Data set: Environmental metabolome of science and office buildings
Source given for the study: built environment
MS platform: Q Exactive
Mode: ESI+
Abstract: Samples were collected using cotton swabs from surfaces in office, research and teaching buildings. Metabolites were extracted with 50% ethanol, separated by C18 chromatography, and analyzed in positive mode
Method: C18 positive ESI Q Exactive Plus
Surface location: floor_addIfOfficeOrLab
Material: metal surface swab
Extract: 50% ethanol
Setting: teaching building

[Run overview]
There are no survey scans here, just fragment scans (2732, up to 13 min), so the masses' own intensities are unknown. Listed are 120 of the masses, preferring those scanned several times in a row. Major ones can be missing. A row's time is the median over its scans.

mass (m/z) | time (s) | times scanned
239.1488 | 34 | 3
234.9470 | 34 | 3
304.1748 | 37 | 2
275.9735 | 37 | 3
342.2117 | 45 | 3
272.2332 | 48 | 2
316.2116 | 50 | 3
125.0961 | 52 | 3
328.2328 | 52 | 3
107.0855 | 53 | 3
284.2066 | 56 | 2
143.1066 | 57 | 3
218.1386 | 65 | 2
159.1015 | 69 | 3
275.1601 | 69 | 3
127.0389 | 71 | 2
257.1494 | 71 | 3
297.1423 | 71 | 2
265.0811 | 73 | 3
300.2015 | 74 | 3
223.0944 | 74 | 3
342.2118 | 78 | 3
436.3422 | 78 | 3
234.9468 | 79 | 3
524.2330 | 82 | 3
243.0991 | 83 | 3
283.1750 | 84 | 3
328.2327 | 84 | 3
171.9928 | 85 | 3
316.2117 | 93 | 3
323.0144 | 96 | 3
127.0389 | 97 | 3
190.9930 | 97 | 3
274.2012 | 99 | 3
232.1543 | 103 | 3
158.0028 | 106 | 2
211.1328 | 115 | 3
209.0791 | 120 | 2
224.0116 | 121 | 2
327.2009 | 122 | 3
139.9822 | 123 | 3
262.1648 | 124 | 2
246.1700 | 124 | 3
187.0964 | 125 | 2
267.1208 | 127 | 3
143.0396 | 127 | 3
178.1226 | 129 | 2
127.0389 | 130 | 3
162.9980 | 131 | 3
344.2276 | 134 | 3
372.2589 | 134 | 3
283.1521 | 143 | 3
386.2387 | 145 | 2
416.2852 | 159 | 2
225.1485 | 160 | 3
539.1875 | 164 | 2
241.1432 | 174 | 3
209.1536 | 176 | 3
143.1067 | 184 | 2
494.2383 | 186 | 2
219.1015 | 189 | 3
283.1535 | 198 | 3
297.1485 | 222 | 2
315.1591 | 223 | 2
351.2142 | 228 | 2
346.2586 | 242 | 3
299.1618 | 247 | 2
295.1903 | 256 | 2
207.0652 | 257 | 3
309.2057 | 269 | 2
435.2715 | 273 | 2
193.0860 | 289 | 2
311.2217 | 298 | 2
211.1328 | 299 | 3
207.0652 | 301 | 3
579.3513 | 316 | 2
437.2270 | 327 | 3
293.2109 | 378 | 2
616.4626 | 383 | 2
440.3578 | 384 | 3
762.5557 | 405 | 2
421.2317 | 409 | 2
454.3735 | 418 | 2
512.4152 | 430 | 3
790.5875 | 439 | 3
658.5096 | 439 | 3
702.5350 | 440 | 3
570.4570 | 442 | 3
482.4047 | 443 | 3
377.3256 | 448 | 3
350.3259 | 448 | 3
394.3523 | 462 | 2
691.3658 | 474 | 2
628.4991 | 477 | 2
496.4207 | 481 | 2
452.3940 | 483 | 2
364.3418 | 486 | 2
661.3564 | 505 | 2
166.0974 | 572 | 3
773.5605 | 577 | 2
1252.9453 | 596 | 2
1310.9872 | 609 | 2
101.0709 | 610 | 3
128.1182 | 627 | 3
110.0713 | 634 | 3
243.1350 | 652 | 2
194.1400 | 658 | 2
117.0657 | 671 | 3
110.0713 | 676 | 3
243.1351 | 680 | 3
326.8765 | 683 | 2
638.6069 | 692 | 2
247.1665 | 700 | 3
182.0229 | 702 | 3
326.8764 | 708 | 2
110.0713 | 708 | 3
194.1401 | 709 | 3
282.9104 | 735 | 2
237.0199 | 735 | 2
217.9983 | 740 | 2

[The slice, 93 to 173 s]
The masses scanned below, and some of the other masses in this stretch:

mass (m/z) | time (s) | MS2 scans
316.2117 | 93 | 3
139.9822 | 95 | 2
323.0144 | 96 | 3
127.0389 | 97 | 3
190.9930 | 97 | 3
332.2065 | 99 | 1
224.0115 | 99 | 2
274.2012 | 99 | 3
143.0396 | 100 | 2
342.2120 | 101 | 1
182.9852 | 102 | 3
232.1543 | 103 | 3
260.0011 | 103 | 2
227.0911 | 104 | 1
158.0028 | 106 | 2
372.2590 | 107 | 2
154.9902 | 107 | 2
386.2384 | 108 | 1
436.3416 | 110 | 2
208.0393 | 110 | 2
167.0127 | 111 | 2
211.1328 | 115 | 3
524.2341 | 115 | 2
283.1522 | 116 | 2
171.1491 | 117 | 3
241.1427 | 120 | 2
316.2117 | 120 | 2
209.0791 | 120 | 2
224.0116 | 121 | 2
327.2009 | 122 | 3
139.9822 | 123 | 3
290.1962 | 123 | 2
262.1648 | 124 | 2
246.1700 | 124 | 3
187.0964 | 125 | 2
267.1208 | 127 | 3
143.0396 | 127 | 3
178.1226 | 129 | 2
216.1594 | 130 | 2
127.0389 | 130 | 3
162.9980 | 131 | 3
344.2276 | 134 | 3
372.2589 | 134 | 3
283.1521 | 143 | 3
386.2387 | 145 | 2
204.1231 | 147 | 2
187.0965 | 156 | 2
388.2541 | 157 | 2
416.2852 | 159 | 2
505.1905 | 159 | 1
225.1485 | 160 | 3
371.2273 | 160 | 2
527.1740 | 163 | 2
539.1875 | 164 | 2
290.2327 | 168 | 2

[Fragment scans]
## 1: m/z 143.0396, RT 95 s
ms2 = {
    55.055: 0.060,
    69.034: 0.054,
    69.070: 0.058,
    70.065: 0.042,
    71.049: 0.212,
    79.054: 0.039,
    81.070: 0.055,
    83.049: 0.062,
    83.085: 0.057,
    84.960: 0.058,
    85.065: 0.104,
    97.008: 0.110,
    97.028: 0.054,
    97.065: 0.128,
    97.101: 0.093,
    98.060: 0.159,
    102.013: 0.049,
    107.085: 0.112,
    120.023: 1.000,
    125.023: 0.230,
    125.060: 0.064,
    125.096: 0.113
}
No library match. No confident formula. Low-mass fragments fit 98.060 C5H8NO+, 97.065 C6H9O+, 83.049 C5H7O+, 81.070 C6H9+, 71.049 C4H7O+, 69.070 C5H9+, 69.034 C4H5O+.

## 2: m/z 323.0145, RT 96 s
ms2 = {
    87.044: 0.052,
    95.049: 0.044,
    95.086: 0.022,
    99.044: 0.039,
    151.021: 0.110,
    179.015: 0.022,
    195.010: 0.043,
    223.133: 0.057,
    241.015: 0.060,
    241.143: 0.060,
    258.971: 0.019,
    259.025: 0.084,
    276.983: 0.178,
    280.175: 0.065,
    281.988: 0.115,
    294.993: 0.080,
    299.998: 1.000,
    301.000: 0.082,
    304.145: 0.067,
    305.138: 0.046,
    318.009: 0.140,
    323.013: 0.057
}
Probably not a sample metabolite as such: iron adduct ion, FeC12H15N2O3S+. Estimated probability 0.56.

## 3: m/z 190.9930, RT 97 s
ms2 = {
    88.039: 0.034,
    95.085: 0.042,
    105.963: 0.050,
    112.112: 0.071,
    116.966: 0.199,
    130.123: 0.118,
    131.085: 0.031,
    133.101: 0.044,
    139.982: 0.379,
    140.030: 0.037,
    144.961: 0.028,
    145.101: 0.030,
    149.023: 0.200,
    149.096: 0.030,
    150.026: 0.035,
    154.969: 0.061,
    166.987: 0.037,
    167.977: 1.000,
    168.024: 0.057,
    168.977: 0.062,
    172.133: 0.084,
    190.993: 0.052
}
Reads as inorganic or metal-containing ion. Estimated probability 0.80.

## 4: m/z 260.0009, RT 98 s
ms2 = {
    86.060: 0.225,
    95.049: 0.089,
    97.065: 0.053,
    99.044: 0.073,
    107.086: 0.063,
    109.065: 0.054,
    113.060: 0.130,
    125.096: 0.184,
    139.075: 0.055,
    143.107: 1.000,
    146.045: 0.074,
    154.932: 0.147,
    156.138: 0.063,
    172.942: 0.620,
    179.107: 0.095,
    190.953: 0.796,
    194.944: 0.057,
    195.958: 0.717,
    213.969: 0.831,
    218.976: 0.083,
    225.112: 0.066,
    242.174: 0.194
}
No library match. No confident formula.

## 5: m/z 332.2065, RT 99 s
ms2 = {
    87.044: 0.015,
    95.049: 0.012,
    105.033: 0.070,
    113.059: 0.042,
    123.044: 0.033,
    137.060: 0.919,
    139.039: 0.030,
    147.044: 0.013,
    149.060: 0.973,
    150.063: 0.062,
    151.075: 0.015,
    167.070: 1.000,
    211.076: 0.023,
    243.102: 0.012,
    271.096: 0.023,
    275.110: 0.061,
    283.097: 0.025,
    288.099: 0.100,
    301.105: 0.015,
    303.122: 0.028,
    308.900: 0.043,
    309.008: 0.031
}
Likely formula C16H26O6 ([M+NH4]+, ion C16H30NO6+). A better scan would help confirm this. Estimated probability 0.72.
Peaks: 167.070 = C9H11O3+; 149.060 = C9H9O2+; 137.060 = C8H9O2+; 113.059 = C6H9O2+; 105.033 = C7H5O+

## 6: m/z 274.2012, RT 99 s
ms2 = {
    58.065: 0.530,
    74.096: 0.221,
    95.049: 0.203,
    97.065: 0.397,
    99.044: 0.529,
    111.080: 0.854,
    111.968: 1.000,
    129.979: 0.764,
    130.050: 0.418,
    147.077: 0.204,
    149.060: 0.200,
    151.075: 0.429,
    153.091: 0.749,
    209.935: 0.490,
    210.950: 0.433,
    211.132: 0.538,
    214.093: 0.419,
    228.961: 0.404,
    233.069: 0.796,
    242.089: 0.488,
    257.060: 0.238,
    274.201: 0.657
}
Ion formula probably C14H28NO4+.

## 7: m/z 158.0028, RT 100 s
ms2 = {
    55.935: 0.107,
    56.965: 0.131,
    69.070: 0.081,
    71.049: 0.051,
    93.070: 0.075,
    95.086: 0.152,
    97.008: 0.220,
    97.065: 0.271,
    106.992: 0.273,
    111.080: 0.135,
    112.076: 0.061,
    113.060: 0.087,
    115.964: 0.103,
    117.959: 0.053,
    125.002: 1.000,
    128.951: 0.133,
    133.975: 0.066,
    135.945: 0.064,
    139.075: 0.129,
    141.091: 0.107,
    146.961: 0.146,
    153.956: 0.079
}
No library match. No confident formula.

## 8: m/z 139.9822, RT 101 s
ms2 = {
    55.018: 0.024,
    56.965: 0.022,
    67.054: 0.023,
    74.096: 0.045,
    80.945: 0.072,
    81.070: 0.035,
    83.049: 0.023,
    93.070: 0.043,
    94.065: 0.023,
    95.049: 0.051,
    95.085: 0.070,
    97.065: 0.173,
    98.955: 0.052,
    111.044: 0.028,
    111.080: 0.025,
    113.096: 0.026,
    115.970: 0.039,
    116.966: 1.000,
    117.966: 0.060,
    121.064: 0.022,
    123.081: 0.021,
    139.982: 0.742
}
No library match. No confident formula.

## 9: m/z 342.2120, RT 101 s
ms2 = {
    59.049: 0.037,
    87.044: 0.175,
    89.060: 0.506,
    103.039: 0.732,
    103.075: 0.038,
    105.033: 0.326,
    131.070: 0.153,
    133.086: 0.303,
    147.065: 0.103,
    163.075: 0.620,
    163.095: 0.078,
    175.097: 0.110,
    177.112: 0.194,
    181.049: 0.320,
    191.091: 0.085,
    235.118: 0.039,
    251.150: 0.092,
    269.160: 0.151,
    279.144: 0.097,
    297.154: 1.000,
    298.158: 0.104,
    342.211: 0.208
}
Likely formula C14H28O8 ([M+NH4]+, ion C14H32NO8+). Estimated probability 0.88.
Possible structures for C14H28O8 [M+NH4]+ (probability): CCOC(=O)COCCOCCOCCOCCOCCO 12%; something else 88%
Peaks: 342.211 = C14H32NO8+ (precursor); 297.154 = C12H25O8+; 279.144 = C12H23O7+; 269.160 = C11H25O7+; 251.150 = C11H23O6+; 181.049 = C9H9O4+; 177.112 = C8H17O4+; 175.097 = C8H15O4+; 163.075 = C10H11O2+; 147.065 = C6H11O4+; 133.086 = C6H13O3+; 131.070 = C6H11O3+; 105.033 = C7H5O+; 103.039 = C4H7O3+; 89.060 = C4H9O2+; 87.044 = C4H7O2+

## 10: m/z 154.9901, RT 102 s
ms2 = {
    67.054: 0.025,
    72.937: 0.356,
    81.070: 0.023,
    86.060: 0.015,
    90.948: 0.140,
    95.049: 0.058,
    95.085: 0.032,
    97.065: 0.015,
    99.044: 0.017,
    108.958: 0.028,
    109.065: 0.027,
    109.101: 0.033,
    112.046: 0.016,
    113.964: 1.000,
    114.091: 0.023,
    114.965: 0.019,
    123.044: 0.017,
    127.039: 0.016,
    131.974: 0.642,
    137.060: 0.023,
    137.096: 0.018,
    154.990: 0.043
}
Reads as inorganic or metal-containing ion. Estimated probability 0.80.

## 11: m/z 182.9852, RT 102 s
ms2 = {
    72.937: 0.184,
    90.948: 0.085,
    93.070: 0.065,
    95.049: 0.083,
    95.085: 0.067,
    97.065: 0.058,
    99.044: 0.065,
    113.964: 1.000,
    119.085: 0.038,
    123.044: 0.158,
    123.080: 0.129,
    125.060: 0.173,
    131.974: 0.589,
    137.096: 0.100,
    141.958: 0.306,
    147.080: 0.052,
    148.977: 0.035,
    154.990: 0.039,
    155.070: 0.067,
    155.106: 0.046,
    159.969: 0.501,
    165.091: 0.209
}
Probably not a sample metabolite as such: iron adduct ion, FeC5H7N2O2+. A better scan would help confirm this. Estimated probability 0.92.

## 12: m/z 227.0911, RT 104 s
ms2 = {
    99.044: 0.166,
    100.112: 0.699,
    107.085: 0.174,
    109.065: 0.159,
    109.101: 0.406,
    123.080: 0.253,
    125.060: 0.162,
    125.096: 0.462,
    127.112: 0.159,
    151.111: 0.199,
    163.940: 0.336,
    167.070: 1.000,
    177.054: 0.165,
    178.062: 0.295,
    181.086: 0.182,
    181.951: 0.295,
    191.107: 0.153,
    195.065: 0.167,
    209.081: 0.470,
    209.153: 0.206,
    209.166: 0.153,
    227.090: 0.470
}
Likely formula C11H14O5 ([M+H]+, ion C11H15O5+). Estimated probability 0.76.
Peaks: 227.090 = C11H15O5+ (precursor); 209.081 = C11H13O4+; 195.065 = C10H11O4+; 181.086 = C10H13O3+; 178.062 = C10H10O3+•; 177.054 = C10H9O3+; 167.070 = C9H11O3+; 127.112 = C8H15O+; 125.096 = C8H13O+; 125.060 = C7H9O2+; 123.080 = C8H11O+; 109.101 = C8H13+; 109.065 = C7H9O+; 107.085 = C8H11+; 99.044 = C5H7O2+

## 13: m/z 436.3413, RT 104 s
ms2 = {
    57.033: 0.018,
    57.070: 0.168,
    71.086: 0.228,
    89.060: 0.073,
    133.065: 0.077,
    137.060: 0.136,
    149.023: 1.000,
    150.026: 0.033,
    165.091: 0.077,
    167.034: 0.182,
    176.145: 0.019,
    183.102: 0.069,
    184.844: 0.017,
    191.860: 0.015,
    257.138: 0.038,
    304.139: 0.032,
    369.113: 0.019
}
Likely formula C26H42O4 ([M+NH4]+, ion C26H46NO4+). Estimated probability 0.89. Likely class: Benzene and substituted derivatives.
Possible structures for C26H42O4 [M+NH4]+ (probability): Dinonyl phthalate, CCCCCCCCCOC(=O)c1ccccc1C(=O)OCCCCCCCCC 11%; Octyl decyl phthalate, CCCCCCCCCCOC(=O)c1ccccc1C(=O)OCCCCCCCC 5%; 1-O-heptyl 2-O-undecyl benzene-1,2-dicarboxylate, CCCCCCCCCCCOC(=O)c1ccccc1C(=O)OCCCCCCC 4%; bis(2-ethylheptyl) benzene-1,2-dicarboxylate, CCCCCC(CC)COC(=O)c1ccccc1C(=O)OCC(CC)CCCCC 3%; something else 77%
Peaks: 183.102 = C10H15O3+; 167.034 = C8H7O4+; 165.091 = C10H13O2+; 149.023 = C8H5O3+; 137.060 = C8H9O2+; 133.065 = C9H9O+; 71.086 = C5H11+; 57.070 = C4H9+

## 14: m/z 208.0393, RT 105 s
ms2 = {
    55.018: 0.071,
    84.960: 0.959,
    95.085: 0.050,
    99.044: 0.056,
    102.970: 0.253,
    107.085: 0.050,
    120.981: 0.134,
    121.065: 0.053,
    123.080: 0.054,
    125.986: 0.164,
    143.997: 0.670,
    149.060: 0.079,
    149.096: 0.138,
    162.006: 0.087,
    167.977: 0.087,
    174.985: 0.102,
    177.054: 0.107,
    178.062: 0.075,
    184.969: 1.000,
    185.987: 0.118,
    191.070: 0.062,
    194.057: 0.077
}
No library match. No confident formula. Low-mass fragments fit 55.018 C3H3O+.

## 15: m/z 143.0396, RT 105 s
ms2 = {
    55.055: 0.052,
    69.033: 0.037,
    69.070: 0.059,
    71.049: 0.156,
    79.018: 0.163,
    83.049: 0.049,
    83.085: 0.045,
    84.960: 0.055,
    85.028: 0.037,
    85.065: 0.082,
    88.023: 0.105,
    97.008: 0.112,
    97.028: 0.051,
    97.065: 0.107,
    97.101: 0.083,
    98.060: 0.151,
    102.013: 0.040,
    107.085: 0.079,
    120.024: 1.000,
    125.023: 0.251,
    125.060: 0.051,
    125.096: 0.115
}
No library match. No confident formula. Low-mass fragments fit 98.060 C5H8NO+, 97.065 C6H9O+, 71.049 C4H7O+, 69.070 C5H9+.

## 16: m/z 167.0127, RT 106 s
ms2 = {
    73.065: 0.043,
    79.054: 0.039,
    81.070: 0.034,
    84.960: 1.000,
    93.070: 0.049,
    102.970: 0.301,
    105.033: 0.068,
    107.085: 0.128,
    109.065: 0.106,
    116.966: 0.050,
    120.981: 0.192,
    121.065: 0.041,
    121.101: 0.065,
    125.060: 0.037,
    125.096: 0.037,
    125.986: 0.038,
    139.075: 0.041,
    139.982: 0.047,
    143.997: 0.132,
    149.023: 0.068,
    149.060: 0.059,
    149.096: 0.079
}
Reads as inorganic or metal-containing ion. Estimated probability 0.80.

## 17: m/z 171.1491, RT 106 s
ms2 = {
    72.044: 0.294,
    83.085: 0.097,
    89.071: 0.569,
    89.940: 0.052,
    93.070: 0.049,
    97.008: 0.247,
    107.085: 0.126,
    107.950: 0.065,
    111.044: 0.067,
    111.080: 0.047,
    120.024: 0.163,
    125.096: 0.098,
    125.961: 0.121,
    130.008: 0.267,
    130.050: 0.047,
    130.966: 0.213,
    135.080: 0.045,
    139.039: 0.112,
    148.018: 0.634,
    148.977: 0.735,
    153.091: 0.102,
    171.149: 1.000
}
Ion formula probably C9H19N2O+. A better scan would help confirm this. Much of the strong signal is not assigned to this ion.

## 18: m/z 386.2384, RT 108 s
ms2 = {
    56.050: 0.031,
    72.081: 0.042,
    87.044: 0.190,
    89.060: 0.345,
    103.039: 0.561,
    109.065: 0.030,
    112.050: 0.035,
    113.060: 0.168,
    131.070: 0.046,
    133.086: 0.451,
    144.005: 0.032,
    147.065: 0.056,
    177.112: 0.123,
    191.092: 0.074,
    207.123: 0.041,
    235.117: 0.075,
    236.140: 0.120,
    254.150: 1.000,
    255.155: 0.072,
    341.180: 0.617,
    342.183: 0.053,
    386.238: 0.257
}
Likely formula C16H32O9 ([M+NH4]+, ion C16H36NO9+). Estimated probability 0.87.
Possible structures for C16H32O9 [M+NH4]+ (probability): CCOC(=O)COCCOCCOCCOCCOCCOCCO 15%; something else 85%
Peaks: 386.238 = C16H36NO9+ (precursor); 341.180 = C14H29O9+; 236.140 = C14H20O3+•; 207.123 = C9H19O5+; 191.092 = C8H15O5+; 177.112 = C8H17O4+; 147.065 = C6H11O4+; 133.086 = C6H13O3+; 131.070 = C6H11O3+; 113.060 = C6H9O2+; 103.039 = C4H7O3+; 89.060 = C4H9O2+; 87.044 = C4H7O2+

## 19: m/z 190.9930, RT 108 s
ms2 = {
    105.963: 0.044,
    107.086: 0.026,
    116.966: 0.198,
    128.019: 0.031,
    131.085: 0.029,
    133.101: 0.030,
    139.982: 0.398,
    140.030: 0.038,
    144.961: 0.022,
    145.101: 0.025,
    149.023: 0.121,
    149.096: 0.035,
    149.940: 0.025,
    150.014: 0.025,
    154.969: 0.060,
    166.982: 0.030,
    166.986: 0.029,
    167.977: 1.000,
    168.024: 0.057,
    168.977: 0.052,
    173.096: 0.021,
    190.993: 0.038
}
Reads as inorganic or metal-containing ion. Estimated probability 0.80.

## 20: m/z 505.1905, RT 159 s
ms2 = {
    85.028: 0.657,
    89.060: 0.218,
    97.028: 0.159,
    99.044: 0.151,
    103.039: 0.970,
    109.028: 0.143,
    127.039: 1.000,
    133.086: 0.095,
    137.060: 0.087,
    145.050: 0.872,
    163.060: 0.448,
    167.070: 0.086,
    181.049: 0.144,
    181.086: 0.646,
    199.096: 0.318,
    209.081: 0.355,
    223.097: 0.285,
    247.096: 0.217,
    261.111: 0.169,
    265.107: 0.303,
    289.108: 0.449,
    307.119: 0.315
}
Likely formula C22H32O13 ([M+H]+, ion C22H33O13+). Estimated probability 0.89.
Peaks: 265.107 = C14H17O5+; 261.111 = C15H17O4+; 247.096 = C14H15O4+; 223.097 = C12H15O4+; 209.081 = C11H13O4+; 199.096 = C10H15O4+; 181.086 = C10H13O3+; 181.049 = C9H9O4+; 167.070 = C9H11O3+; 163.060 = C6H11O5+; 145.050 = C6H9O4+; 137.060 = C8H9O2+; 133.086 = C6H13O3+; 127.039 = C6H7O3+; 109.028 = C6H5O2+; 103.039 = C4H7O3+; 99.044 = C5H7O2+; 97.028 = C5H5O2+; 89.060 = C4H9O2+; 85.028 = C4H5O2+

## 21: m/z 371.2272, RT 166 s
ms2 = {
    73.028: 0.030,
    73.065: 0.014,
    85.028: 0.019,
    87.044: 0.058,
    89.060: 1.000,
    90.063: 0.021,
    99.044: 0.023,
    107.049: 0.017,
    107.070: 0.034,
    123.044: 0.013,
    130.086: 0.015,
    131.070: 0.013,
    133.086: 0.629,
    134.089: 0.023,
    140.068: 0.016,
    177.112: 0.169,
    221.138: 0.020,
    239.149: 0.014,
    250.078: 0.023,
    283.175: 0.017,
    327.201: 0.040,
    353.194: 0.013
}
Composition C16H35O9+; not identified further. Estimated probability 0.99. Likely class: Organooxygen compounds.
Peaks: 327.201 = C14H31O8+; 177.112 = C8H17O4+; 133.086 = C6H13O3+; 89.060 = C4H9O2+; 87.044 = C4H7O2+

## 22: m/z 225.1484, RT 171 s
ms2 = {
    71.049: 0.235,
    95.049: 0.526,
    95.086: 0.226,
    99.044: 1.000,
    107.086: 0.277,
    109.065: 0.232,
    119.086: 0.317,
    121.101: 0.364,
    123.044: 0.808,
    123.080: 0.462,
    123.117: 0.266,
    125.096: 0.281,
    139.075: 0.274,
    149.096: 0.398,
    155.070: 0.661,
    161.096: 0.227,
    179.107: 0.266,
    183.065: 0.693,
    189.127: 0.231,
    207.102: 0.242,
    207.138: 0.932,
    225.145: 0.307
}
Composition C13H21O3+; not identified further. Estimated probability 1.00.
Peaks: 207.138 = C13H19O2+; 189.127 = C13H17O+; 179.107 = C11H15O2+; 161.096 = C11H13O+; 155.070 = C8H11O3+; 149.096 = C10H13O+; 139.075 = C8H11O2+; 125.096 = C8H13O+; 123.117 = C9H15+; 123.080 = C8H11O+; 123.044 = C7H7O2+; 121.101 = C9H13+; 119.086 = C9H11+; 109.065 = C7H9O+; 107.086 = C8H11+; 99.044 = C5H7O2+; 95.086 = C7H11+; 95.049 = C6H7O+; 71.049 = C4H7O+

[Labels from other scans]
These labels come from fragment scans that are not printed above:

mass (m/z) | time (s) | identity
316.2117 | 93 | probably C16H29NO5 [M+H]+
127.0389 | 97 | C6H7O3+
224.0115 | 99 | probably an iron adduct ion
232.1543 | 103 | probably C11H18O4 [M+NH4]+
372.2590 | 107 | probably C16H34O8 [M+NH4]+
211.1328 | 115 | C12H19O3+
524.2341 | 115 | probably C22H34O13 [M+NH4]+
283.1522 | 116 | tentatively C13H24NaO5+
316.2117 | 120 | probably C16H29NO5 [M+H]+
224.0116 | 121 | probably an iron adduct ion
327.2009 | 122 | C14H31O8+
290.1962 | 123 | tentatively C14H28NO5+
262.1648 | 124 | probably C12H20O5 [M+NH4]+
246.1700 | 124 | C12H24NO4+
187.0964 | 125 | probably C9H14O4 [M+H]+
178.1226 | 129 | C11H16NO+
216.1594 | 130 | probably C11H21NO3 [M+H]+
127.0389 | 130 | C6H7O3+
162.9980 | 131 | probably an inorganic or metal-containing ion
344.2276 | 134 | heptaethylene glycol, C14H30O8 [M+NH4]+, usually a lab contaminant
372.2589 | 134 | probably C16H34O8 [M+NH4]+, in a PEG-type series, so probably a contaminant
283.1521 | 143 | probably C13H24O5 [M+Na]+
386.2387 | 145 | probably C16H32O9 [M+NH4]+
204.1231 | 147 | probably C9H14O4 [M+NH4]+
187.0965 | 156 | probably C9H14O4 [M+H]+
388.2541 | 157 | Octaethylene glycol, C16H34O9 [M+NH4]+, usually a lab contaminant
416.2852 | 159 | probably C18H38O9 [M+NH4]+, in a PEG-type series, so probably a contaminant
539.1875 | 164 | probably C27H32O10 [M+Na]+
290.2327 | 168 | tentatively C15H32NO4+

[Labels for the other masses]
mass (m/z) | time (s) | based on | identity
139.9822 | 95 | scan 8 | unknown
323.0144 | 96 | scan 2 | probably an iron adduct ion
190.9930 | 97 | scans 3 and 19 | probably an inorganic or metal-containing ion
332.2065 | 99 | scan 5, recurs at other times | probably C16H26O6 [M+NH4]+ (perhaps background, or a peak's tail)
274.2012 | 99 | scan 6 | tentatively C14H28NO4+
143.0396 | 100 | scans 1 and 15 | unknown
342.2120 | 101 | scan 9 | probably C14H28O8 [M+NH4]+
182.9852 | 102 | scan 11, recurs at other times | probably an iron adduct ion (perhaps background, or a peak's tail)
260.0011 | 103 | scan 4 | unknown
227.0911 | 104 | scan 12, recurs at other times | probably C11H14O5 [M+H]+ (perhaps background, or a peak's tail)
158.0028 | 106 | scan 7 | unknown
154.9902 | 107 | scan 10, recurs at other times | probably an inorganic or metal-containing ion (perhaps background, or a peak's tail)
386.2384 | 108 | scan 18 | probably C16H32O9 [M+NH4]+
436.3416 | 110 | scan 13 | probably C26H42O4 [M+NH4]+
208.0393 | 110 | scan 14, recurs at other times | unknown (perhaps background, or a peak's tail)
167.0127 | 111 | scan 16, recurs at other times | probably an inorganic or metal-containing ion (perhaps background, or a peak's tail)
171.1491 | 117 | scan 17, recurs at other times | tentatively C9H19N2O+ (the spectrum may be mixed) (perhaps background, or a peak's tail)
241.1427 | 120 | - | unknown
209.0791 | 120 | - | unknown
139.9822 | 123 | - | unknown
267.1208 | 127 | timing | probably [M+Na]+ of the molecule that gives 262.1648 (C12H20O5)
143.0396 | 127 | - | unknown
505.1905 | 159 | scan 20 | probably C22H32O13 [M+H]+
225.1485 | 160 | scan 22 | C13H21O3+
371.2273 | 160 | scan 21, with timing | probably [M+H]+ of the molecule that gives 388.2541 (Octaethylene glycol), usually a lab contaminant
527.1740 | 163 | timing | probably [M+Na]+ of the molecule that gives 505.1905 (C22H32O13)

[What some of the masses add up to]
- At 124 s, 2 masses probably come from one molecule, C12H20O5: 262.1648 [M+NH4]+ and 267.1208 [M+Na]+.
- At 157 s, 2 masses probably come from one molecule, Octaethylene glycol (C16H34O9), usually a lab contaminant: 388.2541 [M+NH4]+ and 371.2273 [M+H]+.
- At 159 s, 2 masses probably come from one molecule, C22H32O13: 505.1905 [M+H]+ and 527.1740 [M+Na]+.